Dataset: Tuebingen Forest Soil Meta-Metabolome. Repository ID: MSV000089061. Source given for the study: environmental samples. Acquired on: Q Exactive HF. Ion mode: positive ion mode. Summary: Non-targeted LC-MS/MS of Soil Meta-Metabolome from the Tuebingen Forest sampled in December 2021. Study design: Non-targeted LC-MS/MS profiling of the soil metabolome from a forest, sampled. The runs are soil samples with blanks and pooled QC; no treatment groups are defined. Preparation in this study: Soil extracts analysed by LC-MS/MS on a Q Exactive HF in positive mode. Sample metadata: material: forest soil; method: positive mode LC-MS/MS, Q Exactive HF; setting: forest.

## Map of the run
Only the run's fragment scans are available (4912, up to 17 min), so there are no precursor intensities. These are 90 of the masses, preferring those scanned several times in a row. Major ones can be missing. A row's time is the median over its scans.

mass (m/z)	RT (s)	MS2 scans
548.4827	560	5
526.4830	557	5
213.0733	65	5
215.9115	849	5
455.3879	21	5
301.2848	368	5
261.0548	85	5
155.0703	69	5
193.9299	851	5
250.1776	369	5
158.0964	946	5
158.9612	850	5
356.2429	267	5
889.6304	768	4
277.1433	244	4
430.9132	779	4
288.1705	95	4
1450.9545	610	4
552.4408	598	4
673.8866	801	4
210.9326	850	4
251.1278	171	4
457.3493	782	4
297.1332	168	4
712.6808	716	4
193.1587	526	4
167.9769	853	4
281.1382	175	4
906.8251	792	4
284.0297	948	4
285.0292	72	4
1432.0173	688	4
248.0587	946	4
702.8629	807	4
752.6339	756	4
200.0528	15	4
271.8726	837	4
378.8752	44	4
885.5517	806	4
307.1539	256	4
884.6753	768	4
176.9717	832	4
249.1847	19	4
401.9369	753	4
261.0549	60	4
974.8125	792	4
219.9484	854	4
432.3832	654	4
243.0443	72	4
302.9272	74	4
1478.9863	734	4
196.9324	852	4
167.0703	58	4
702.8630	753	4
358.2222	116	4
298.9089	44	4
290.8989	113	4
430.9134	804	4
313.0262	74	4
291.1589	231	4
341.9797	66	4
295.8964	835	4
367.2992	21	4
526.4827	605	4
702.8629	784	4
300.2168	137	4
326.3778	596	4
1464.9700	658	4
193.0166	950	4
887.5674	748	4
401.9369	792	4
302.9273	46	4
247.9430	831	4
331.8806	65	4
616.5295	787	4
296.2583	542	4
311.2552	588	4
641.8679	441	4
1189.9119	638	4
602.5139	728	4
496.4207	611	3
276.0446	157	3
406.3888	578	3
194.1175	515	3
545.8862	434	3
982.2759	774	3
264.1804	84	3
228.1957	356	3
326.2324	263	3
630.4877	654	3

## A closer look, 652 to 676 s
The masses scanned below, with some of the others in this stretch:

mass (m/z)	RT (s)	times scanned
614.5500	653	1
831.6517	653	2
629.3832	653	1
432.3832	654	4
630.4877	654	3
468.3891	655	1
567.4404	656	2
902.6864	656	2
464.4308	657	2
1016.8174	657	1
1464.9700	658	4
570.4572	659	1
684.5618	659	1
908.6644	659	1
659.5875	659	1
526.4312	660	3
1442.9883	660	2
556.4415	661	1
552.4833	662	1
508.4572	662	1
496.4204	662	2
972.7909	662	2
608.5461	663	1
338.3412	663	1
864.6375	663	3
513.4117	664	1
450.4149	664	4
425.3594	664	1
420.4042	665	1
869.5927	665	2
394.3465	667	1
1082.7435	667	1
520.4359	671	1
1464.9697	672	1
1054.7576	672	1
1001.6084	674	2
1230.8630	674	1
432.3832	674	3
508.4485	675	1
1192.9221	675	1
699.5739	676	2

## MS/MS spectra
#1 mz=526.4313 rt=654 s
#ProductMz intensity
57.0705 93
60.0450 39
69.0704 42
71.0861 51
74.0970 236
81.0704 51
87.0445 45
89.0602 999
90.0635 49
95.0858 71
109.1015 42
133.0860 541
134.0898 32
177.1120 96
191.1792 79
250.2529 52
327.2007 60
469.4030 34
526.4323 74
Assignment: Best ion formula, uncertain: C27H60NO8+. Likely class: Organooxygen compounds.
Annotated peaks:
57.0705 C4H9+
69.0704 C5H9+
71.0861 C5H11+
81.0704 C6H9+
87.0445 C4H7O2+
95.0858 C7H11+
109.1015 C8H13+
191.1792 C14H23+
250.2529 C17H32N+
526.4323 precursor

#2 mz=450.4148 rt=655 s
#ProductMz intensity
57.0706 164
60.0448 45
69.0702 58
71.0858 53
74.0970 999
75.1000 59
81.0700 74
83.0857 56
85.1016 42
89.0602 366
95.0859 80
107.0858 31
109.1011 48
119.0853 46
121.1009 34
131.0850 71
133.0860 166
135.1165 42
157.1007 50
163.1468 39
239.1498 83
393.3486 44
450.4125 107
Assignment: Best ion formula, uncertain: C25H56NO5+.
Annotated peaks:
57.0706 C4H9+
69.0702 C5H9+
71.0858 C5H11+
81.0700 C6H9+
83.0857 C6H11+
85.1016 C6H13+
95.0859 C7H11+
109.1011 C8H13+
119.0853 C9H11+
131.0850 C10H11+
135.1165 C10H15+
450.4125 precursor

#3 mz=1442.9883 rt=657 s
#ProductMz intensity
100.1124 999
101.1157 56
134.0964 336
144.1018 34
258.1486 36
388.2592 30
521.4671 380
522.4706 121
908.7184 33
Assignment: By mass alone: 134.0964 C9H12N+, 100.1124 C6H14N+. No confident formula. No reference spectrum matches.

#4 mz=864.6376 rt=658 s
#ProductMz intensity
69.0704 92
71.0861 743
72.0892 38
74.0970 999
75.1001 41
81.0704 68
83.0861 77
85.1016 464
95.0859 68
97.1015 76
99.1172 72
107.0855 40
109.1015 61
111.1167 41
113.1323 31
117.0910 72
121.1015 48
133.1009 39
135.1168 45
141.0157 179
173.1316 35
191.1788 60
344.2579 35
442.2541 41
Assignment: By mass alone: 117.0910 C6H13O2+, 109.1015 C8H13+, 99.1172 C7H15+, 97.1015 C7H13+, 95.0859 C7H11+, 85.1016 C6H13+, 83.0861 C6H11+, 81.0704 C6H9+, 74.0970 C4H12N+, 71.0861 C5H11+, 69.0704 C5H9+. No confident formula. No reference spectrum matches.

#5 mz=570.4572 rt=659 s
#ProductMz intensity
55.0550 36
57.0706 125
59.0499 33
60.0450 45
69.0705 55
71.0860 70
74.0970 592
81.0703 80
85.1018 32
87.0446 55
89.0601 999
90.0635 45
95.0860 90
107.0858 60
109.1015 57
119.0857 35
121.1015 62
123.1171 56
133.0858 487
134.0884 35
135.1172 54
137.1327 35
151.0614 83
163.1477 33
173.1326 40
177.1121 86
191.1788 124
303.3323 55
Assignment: Best ion formula, uncertain: C29H64NO9+. Likely class: Organooxygen compounds. A better scan would help confirm this.
Annotated peaks:
57.0706 C4H9+
69.0705 C5H9+
71.0860 C5H11+
81.0703 C6H9+
87.0446 C4H7O2+
89.0601 C4H9O2+
95.0860 C7H11+
107.0858 C8H11+
109.1015 C8H13+
123.1171 C9H15+
135.1172 C10H15+
177.1121 C8H17O4+

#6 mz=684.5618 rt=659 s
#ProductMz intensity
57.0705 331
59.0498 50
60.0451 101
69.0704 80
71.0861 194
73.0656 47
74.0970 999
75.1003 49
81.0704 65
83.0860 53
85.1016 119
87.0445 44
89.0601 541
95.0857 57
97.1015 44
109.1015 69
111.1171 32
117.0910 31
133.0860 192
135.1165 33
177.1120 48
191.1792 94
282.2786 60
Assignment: Composition C36H78NO10+; not identified further. Likely class: Organooxygen compounds.
Annotated peaks:
57.0705 C4H9+
59.0498 C3H7O+
69.0704 C5H9+
71.0861 C5H11+
73.0656 C4H9O+
81.0704 C6H9+
83.0860 C6H11+
85.1016 C6H13+
87.0445 C4H7O2+
95.0857 C7H11+
97.1015 C7H13+
109.1015 C8H13+
191.1792 C14H23+

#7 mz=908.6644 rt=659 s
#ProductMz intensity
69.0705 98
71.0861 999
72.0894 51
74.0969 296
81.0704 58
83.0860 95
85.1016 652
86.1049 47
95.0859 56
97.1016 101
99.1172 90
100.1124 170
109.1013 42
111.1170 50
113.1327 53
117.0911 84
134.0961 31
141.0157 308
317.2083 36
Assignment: By mass alone: 117.0911 C6H13O2+, 113.1327 C8H17+, 111.1170 C8H15+, 100.1124 C6H14N+, 99.1172 C7H15+, 97.1016 C7H13+, 95.0859 C7H11+, 85.1016 C6H13+, 83.0860 C6H11+, 81.0704 C6H9+, 74.0969 C4H12N+, 71.0861 C5H11+, 69.0705 C5H9+. No confident formula. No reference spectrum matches.

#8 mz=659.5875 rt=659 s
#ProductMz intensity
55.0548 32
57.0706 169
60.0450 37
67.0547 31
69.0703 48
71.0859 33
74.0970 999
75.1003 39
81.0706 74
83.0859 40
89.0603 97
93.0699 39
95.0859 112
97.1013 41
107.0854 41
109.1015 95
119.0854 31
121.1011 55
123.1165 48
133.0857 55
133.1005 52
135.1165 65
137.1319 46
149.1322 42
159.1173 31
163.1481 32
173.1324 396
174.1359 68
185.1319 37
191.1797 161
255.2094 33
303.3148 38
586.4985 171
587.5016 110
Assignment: By mass alone: 173.1324 C13H17+, 109.1015 C8H13+, 95.0859 C7H11+, 89.0603 C4H9O2+, 74.0970 C4H12N+. Ranked ion formulas (unconfirmed): C45H75N2O+, score 0.27. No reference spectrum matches.

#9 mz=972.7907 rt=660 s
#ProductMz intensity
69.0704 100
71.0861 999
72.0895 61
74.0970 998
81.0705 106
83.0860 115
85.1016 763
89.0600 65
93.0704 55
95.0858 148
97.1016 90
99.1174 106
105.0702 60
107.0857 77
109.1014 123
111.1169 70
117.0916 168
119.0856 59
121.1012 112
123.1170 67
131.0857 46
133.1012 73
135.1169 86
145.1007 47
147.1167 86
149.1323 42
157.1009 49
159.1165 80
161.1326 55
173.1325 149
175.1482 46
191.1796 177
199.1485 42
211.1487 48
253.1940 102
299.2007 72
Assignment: By mass alone: 173.1325 C13H17+, 161.1326 C12H17+, 147.1167 C11H15+, 135.1169 C10H15+, 123.1170 C9H15+, 119.0856 C9H11+, 117.0916 C6H13O2+, 111.1169 C8H15+, 109.1014 C8H13+, 107.0857 C8H11+, 105.0702 C8H9+, 99.1174 C7H15+, 97.1016 C7H13+, 95.0858 C7H11+, 93.0704 C7H9+, 89.0600 C4H9O2+, 85.1016 C6H13+, 83.0860 C6H11+, 81.0705 C6H9+, 74.0970 C4H12N+, 71.0861 C5H11+, 69.0704 C5H9+. No confident formula. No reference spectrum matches.

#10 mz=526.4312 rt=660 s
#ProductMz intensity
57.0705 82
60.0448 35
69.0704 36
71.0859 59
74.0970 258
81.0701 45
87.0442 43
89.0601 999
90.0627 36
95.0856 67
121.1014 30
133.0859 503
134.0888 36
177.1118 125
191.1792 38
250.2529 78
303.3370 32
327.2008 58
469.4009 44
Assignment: Best ion formula, uncertain: C27H60NO8+. Likely class: Organooxygen compounds.
Annotated peaks:
57.0705 C4H9+
71.0859 C5H11+
81.0701 C6H9+
87.0442 C4H7O2+
95.0856 C7H11+
250.2529 C17H32N+

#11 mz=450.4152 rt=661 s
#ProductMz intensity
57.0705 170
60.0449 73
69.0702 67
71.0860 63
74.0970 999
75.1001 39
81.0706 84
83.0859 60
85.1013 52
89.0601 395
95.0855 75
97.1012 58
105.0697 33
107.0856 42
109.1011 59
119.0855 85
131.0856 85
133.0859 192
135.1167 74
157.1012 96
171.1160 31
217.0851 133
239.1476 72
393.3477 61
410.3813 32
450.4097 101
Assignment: By mass alone: 157.1012 C12H13+, 135.1167 C10H15+, 131.0856 C10H11+, 119.0855 C9H11+, 109.1011 C8H13+, 97.1012 C7H13+, 95.0855 C7H11+, 89.0601 C4H9O2+, 85.1013 C6H13+, 83.0859 C6H11+, 74.0970 C4H12N+, 71.0860 C5H11+, 69.0702 C5H9+, 60.0449 C2H6NO+. Commonly read as 89.0601 (polyethylene glycol unit), though other structures fit. No confident formula. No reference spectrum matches.

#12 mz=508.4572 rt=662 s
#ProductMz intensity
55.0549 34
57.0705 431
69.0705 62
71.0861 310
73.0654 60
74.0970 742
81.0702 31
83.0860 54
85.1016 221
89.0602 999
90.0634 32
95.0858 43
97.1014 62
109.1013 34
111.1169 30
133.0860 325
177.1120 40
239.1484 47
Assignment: Composition C28H62NO6+; not identified further. Likely class: Organooxygen compounds.
Annotated peaks:
57.0705 C4H9+
69.0705 C5H9+
71.0861 C5H11+
73.0654 C4H9O+
83.0860 C6H11+
85.1016 C6H13+
95.0858 C7H11+
97.1014 C7H13+
239.1484 C10H23O6+

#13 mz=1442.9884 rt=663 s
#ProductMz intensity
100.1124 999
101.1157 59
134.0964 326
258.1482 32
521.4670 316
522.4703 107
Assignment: By mass alone: 134.0964 C9H12N+, 100.1124 C6H14N+. No confident formula. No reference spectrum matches.

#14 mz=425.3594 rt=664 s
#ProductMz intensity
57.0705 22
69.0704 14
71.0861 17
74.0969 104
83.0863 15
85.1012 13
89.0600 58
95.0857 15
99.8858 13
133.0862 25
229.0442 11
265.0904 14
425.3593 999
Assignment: Composition C24H50NaO4+; not identified further. Likely class: Organooxygen compounds. This ion alone may not settle the call.
Annotated peaks:
57.0705 C4H9+
69.0704 C5H9+
71.0861 C5H11+
83.0863 C6H11+
85.1012 C6H13+
95.0857 C7H11+
425.3593 precursor

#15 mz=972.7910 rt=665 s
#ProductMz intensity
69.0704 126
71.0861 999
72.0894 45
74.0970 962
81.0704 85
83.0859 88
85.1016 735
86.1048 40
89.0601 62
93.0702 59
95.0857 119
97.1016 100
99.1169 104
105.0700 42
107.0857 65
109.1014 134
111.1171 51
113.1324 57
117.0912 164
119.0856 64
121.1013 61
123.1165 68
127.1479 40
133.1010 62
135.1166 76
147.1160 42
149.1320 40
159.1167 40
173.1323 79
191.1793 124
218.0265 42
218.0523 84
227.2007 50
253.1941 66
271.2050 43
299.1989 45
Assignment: By mass alone: 173.1323 C13H17+, 119.0856 C9H11+, 117.0912 C6H13O2+, 113.1324 C8H17+, 111.1171 C8H15+, 109.1014 C8H13+, 107.0857 C8H11+, 99.1169 C7H15+, 97.1016 C7H13+, 95.0857 C7H11+, 93.0702 C7H9+, 89.0601 C4H9O2+, 85.1016 C6H13+, 83.0859 C6H11+, 81.0704 C6H9+, 74.0970 C4H12N+, 71.0861 C5H11+, 69.0704 C5H9+. No confident formula. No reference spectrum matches.

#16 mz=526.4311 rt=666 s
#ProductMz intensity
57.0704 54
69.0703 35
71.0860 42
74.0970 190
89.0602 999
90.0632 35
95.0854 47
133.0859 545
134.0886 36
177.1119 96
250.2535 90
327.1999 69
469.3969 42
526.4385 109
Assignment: Best ion formula, uncertain: C27H60NO8+. Likely class: Organooxygen compounds.
Annotated peaks:
57.0704 C4H9+
71.0860 C5H11+
95.0854 C7H11+
250.2535 C17H32N+
526.4385 precursor
Candidates for C27H56O8 [M+NH4]+, with the chance of each:
CCCCCCCCCCCCCOCCOCCOCCOCCOCCOCCOCCO: 24%
CC(C)CCCCCCCCCCOCCOCCOCCOCCOCCOCCOCCO: 3%
CCCCCCCCCCCC(C)OCCOCCOCCOCCOCCOCCOCCO (in silico): 3%
other: 70%

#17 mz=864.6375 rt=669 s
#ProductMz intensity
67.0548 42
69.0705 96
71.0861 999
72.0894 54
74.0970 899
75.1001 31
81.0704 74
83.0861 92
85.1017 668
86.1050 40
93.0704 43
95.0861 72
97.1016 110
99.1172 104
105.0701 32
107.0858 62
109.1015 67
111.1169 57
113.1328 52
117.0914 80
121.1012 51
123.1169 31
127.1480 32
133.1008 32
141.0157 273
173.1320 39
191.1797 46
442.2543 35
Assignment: By mass alone: 117.0914 C6H13O2+, 113.1328 C8H17+, 111.1169 C8H15+, 109.1015 C8H13+, 107.0858 C8H11+, 99.1172 C7H15+, 97.1016 C7H13+, 95.0861 C7H11+, 85.1017 C6H13+, 83.0861 C6H11+, 81.0704 C6H9+, 74.0970 C4H12N+, 71.0861 C5H11+. No confident formula. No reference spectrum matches.

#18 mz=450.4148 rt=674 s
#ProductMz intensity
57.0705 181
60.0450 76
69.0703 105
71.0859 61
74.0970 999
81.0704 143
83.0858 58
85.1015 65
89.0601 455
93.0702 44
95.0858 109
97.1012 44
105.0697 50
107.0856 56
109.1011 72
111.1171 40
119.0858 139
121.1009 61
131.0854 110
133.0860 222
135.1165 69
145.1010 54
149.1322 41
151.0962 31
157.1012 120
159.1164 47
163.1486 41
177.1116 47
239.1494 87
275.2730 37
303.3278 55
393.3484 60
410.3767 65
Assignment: By mass alone: 157.1012 C12H13+, 131.0854 C10H11+, 119.0858 C9H11+, 109.1011 C8H13+, 107.0856 C8H11+, 105.0697 C8H9+, 95.0858 C7H11+, 89.0601 C4H9O2+, 85.1015 C6H13+, 83.0858 C6H11+, 81.0704 C6H9+, 74.0970 C4H12N+, 71.0859 C5H11+, 69.0703 C5H9+, 60.0450 C2H6NO+. Commonly read as 89.0601 (polyethylene glycol unit), though other structures fit. No confident formula. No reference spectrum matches.

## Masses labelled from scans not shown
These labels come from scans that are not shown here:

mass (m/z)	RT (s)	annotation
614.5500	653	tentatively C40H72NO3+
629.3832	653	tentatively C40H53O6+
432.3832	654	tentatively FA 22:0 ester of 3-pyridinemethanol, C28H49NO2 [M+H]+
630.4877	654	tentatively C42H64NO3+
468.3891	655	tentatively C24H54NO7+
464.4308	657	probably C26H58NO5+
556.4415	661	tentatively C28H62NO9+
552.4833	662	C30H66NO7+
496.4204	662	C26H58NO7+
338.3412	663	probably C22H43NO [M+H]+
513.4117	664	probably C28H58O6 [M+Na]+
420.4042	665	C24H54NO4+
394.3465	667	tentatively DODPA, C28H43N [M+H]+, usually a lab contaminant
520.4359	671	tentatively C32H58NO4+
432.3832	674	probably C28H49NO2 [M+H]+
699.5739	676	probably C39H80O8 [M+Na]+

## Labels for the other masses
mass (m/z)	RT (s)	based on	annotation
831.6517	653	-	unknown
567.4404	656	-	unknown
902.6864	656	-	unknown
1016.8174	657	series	likely a PEG-type polymer or detergent, one of a series 44.026 Da apart in neutral mass
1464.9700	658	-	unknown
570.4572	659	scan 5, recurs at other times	tentatively C29H64NO9+ (perhaps background, or a peak's tail)
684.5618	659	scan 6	C36H78NO10+
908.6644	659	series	likely a PEG-type polymer or detergent, one of a series 44.026 Da apart in neutral mass
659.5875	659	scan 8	unknown
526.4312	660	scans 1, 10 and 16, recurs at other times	tentatively C27H60NO8+ (perhaps background, or a peak's tail)
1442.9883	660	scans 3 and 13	unknown
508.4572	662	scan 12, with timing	probably [M+NH4]+ of the molecule that gives 513.4117 (C28H58O6)
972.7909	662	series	likely a PEG-type polymer or detergent, one of a series 44.026 Da apart in neutral mass
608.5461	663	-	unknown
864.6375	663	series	likely a PEG-type polymer or detergent, one of a series 44.026 Da apart in neutral mass
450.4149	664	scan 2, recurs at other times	tentatively C25H56NO5+ (perhaps background, or a peak's tail)
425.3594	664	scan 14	probably C24H50NaO4+
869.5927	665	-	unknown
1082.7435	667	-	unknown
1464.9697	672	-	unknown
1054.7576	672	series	likely a PEG-type polymer or detergent, one of a series 44.026 Da apart in neutral mass
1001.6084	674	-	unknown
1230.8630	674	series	likely a PEG-type polymer or detergent, one of a series 44.026 Da apart in neutral mass
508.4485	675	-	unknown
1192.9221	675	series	likely a PEG-type polymer or detergent, one of a series 44.026 Da apart in neutral mass

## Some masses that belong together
- At 664 s, 2 masses probably come from one molecule, C28H58O6: 513.4117 [M+Na]+ and 508.4572 [M+NH4]+.